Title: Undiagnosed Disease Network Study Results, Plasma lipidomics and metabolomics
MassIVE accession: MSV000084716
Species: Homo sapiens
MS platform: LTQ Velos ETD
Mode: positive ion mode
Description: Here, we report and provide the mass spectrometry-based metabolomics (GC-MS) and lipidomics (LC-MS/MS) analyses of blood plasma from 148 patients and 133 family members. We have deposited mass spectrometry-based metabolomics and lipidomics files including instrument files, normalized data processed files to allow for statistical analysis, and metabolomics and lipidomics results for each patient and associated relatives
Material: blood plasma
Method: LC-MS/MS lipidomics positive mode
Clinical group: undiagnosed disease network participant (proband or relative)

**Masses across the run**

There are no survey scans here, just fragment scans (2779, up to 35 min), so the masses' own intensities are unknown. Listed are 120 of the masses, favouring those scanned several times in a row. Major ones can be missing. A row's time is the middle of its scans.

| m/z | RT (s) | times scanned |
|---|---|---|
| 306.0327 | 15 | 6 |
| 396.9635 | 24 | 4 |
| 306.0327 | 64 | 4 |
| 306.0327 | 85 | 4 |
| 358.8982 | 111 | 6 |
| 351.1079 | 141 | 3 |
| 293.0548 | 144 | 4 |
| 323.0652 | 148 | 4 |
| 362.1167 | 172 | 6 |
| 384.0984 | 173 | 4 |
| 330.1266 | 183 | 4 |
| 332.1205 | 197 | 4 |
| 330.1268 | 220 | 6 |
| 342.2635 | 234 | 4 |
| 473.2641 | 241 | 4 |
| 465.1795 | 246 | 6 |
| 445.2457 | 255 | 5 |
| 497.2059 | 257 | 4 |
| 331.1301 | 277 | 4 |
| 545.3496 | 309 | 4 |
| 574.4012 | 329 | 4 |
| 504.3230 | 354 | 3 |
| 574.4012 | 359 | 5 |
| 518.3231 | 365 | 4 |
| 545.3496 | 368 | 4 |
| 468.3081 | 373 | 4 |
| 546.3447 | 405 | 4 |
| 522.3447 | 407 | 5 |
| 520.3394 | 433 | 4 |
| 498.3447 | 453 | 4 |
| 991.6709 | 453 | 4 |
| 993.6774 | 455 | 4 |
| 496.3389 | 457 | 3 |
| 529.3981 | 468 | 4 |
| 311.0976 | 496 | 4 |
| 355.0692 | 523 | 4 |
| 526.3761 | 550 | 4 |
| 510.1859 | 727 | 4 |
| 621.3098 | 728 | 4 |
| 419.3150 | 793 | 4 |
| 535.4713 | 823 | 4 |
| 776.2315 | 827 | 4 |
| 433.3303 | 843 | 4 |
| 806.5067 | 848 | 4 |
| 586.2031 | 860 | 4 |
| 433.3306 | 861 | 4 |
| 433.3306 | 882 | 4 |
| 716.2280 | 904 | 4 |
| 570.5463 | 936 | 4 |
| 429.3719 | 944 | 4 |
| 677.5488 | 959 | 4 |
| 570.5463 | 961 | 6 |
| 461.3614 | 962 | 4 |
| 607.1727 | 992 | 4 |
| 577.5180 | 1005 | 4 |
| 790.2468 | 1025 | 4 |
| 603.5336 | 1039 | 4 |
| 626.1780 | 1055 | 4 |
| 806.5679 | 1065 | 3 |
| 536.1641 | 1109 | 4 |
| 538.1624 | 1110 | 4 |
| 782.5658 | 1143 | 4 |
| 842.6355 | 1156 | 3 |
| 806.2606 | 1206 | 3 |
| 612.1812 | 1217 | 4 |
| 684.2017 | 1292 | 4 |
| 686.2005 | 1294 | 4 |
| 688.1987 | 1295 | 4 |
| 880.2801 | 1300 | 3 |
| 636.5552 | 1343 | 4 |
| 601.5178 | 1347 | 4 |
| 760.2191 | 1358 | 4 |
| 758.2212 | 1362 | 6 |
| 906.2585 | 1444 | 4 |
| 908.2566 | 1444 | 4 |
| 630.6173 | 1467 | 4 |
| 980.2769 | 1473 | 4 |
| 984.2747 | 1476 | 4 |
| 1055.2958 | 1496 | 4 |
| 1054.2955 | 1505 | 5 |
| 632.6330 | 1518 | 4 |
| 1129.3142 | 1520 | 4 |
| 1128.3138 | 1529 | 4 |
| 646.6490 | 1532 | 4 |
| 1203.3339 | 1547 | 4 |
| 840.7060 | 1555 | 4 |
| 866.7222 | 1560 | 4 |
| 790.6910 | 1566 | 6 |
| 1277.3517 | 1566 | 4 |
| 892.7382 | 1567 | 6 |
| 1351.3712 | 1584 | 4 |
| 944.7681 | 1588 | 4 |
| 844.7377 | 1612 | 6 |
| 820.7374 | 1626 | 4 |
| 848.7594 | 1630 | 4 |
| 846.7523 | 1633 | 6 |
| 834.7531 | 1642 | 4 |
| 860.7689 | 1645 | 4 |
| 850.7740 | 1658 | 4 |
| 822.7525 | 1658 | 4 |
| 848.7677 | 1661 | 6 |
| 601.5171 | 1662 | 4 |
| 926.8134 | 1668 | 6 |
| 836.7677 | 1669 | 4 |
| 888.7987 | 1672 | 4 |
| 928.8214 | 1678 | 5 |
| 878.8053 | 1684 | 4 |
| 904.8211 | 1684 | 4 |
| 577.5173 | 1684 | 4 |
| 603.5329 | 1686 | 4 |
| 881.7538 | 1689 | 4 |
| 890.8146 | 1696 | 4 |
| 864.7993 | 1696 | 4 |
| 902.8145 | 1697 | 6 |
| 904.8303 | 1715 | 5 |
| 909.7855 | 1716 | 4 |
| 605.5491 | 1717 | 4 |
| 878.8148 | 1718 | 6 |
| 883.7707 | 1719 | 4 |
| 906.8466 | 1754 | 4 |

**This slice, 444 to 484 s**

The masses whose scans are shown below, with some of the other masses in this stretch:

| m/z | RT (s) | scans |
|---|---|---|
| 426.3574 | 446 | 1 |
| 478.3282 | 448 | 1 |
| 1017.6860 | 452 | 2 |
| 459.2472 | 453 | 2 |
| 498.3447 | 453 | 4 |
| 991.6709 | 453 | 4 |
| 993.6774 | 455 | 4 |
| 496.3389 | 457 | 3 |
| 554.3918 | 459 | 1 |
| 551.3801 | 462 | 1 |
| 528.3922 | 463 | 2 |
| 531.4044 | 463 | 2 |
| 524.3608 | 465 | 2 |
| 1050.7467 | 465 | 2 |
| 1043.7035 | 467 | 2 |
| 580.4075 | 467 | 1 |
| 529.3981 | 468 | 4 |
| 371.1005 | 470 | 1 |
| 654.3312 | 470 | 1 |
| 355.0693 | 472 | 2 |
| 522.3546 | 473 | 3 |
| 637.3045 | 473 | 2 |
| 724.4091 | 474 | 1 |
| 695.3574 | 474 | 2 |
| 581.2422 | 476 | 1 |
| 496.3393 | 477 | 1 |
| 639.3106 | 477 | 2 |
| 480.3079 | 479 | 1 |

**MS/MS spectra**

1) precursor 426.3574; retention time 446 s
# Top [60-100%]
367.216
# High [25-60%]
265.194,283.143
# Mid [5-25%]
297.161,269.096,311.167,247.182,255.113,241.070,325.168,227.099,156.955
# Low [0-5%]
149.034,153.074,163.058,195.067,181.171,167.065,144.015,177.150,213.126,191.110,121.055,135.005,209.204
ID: Tentative composition C25H48NO4+. This scan alone may not settle the call. Much of the strong signal is not assigned to this ion.

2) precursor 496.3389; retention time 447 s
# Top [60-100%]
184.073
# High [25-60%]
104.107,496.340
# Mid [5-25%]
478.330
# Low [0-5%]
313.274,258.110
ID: lysophosphatidylcholine; LPC 16:0; C24H50NO7P; [M+H]+.
Peaks: 496.340 C24H51NO7P+ (precursor) | 478.330 C24H49NO6P+ loss of H2O | 184.073 C5H15NO4P+ | 104.107 C5H14NO+

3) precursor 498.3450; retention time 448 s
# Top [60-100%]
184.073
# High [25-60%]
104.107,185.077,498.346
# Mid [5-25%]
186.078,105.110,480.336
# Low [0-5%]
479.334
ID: The ion is C24H51NO7P+. Likely class: Glycerophospholipids. What was isolated is the M+2 isotope of that ion.

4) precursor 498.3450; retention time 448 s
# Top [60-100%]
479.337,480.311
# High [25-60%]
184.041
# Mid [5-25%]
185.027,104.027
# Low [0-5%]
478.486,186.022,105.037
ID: Tentative composition C24H51NO7P+. What was isolated is the M+2 isotope of that ion.

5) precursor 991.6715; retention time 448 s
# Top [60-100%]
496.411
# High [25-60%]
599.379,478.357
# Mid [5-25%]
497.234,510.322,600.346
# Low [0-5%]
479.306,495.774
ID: Comes out with scan 2, and the two masses fit one molecule, C24H50NO7P, as [M+H]+ there and [2M+H]+ here. That would make the ion C48H101N2O14P2+.
Peaks: 510.322 C31H44NO5+ | 496.411 C26H59NO5P+

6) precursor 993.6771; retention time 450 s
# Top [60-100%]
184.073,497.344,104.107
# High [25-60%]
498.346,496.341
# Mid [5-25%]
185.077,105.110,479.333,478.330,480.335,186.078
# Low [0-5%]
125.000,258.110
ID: The ion is C48H101N2O14P2+. What was isolated is the M+2 isotope of that ion.

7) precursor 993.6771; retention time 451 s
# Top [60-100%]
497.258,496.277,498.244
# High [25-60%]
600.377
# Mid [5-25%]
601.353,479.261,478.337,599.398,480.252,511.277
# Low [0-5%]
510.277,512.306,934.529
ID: The ion is C48H101N2O14P2+. What was isolated is the M+2 isotope of that ion.

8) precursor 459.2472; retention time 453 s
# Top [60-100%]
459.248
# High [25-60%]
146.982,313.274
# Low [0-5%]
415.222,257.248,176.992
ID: [M+Na]+ of C21H41O7P; a weak lead is C=COP(=O)(O)OCC(O)COC(=O)CCCCCCCCCCCCCCC or something close to it. Likely class: Glycerophospholipids.
Ranked candidates for C21H41O7P [M+Na]+: 25% C=COP(=O)(O)OCC(O)COC(=O)CCCCCCCCCCCCCCC | 10% CCCCCCCCCCCCCCCC(=O)OCC(O)COP1(=O)OCCO1 (in silico) | 65% none of these
Peaks: 459.248 C21H41NaO7P+ (precursor) | 415.222 C19H37NaO6P+ loss of C2H4O | 313.274 C19H37O3+ loss of C2H4NaO4P | 146.982 C2H5NaO4P+

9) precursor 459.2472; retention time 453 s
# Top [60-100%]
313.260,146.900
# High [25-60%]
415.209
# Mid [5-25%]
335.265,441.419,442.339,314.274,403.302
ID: Tentative composition C21H41NaO7P+. This scan alone may not settle the call.

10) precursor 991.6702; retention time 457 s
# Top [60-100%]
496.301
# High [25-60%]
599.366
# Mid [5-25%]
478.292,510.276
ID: Elutes with scan 2, and together they fit one molecule, C24H50NO7P, as [M+H]+ there and [2M+H]+ here. So this ion is probably C48H101N2O14P2+.

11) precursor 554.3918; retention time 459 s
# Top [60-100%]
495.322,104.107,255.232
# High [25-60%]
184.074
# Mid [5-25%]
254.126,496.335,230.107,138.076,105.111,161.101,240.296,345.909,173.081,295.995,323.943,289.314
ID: Tentative composition C26H57N3O7P+. This scan alone may not settle the call.
Peaks: 255.232 C16H31O2+ | 254.126 C8H21N3O4P+ | 184.074 C5H15NO4P+ | 173.081 C8H13O4+ | 138.076 C4H12NO4+ | 104.107 C5H14NO+

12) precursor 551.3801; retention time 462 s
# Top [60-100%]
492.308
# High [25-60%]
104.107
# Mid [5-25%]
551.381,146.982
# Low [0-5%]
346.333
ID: Precursor loses C3H9N to 492.308. Small ions: 104.107 C5H14NO+. Often a marker: 104.107 (choline); isomers are possible. No formula scored well. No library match.

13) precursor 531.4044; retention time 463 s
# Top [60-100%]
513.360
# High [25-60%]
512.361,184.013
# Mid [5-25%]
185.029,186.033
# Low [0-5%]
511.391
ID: Tentative composition C33H55O5+. This scan alone may not settle the call. Much of the strong signal is not assigned to this ion.

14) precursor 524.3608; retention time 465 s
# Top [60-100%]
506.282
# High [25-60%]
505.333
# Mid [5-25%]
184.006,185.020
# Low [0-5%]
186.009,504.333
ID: The ion is C26H53NO7P+. What was isolated is the M+2 isotope of that ion.

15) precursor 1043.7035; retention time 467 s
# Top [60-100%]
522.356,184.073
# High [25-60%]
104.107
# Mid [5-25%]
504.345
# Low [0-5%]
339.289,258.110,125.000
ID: The ion is C52H105N2O14P2+. Likely class: Glycerophospholipids.
Peaks: 184.073 C5H15NO4P+ | 104.107 C5H14NO+

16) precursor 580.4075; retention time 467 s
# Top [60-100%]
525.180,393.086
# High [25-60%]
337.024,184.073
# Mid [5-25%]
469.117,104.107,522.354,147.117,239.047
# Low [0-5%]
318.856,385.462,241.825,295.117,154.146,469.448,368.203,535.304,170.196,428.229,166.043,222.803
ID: Tentative composition C28H59N3O7P+. This scan alone may not settle the call. Much of the strong signal is not assigned to this ion.

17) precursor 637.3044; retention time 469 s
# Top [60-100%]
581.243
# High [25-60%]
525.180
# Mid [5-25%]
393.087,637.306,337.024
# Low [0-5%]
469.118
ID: Tentative composition C33H51O8P2+. Another ion of the same compound would help confirm this.
Peaks: 637.306 C33H51O8P2+ (precursor) | 581.243 C29H43O8P2+ loss of C4H8 | 525.180 C25H35O8P2+ loss of C8H16 | 393.087 C15H23O8P2+ | 337.024 C11H15O8P2+

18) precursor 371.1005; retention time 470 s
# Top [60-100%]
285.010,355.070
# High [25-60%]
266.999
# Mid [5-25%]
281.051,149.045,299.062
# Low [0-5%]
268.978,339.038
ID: Likely siloxane background ion. This scan alone may not settle the call.

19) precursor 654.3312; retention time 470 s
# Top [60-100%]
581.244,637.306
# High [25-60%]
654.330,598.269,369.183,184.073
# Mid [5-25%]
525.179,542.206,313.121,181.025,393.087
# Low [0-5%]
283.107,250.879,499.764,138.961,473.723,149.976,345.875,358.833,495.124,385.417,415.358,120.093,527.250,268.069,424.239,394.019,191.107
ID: Tentative composition C33H54NO8P2+. This scan alone may not settle the call.
Peaks: 654.330 C33H54NO8P2+ (precursor) | 637.306 C33H51O8P2+ loss of NH3 | 598.269 C29H46NO8P2+ loss of C4H8 | 581.244 C29H43O8P2+ loss of C4H11N | 542.206 C25H38NO8P2+ loss of C8H16 | 525.179 C25H35O8P2+ loss of C8H19N | 393.087 C15H23O8P2+ | 369.183 C19H30O5P+ | 184.073 C5H15NO4P+

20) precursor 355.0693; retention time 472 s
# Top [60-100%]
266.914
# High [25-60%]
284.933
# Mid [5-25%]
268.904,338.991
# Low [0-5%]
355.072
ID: Likely inorganic or metal-containing ion.

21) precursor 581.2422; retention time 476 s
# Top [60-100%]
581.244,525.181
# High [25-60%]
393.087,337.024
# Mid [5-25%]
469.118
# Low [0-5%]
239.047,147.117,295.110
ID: Precursor loses C4H8 to 525.181. Small ions: 147.117 C11H15+. No formula scored well. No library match.

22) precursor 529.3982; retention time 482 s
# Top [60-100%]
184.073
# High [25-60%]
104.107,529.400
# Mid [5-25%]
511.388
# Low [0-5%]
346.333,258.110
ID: Precursor loses H2O to 511.388. Small ions: 104.107 C5H14NO+. Often a marker: 104.107 (choline); isomers are possible. Candidate ion formulas, none certain: C25H58N2O7P+ 0.24. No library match.

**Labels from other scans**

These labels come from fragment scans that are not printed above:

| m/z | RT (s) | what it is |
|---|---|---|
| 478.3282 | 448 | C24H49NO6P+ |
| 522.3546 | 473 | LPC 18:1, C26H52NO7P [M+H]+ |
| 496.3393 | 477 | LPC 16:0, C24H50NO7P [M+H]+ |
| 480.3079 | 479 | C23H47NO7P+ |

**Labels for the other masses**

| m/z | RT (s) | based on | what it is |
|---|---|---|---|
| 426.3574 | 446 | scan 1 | tentatively C25H48NO4+ (the spectrum may be mixed) |
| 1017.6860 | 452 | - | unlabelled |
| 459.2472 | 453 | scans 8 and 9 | tentatively C=COP(=O)(O)OCC(O)COC(=O)CCCCCCCCCCCCCCC or an isomer, C21H41O7P [M+Na]+ |
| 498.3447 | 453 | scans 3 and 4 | perhaps an isotope peak of C24H51NO7P+ |
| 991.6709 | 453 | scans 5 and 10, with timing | probably [2M+H]+ of the molecule that gives 496.3389 (LPC 16:0) |
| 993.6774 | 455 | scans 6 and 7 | perhaps an isotope peak of C48H101N2O14P2+ |
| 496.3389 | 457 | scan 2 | LPC 16:0, C24H50NO7P [M+H]+ |
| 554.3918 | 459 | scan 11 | tentatively C26H57N3O7P+ |
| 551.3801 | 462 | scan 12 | unlabelled |
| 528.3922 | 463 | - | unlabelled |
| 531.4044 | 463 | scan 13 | tentatively C33H55O5+ (the spectrum may be mixed) |
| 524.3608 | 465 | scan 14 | perhaps an isotope peak of C26H53NO7P+ |
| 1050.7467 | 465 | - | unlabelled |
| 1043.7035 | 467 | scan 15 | C52H105N2O14P2+ |
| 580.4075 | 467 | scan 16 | tentatively C28H59N3O7P+ (the spectrum may be mixed) |
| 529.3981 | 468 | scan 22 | unlabelled |
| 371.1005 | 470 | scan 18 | probably a siloxane background ion |
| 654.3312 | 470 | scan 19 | tentatively C33H54NO8P2+ |
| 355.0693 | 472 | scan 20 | probably an inorganic or metal-containing ion |
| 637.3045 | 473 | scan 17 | tentatively C33H51O8P2+ |
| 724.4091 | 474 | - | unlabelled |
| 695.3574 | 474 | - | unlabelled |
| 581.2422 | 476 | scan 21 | unlabelled |
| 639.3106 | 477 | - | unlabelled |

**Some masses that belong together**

- At 457 s, 2 masses probably come from one molecule, LPC 16:0 (C24H50NO7P): 496.3389 [M+H]+ and 991.6709 [2M+H]+.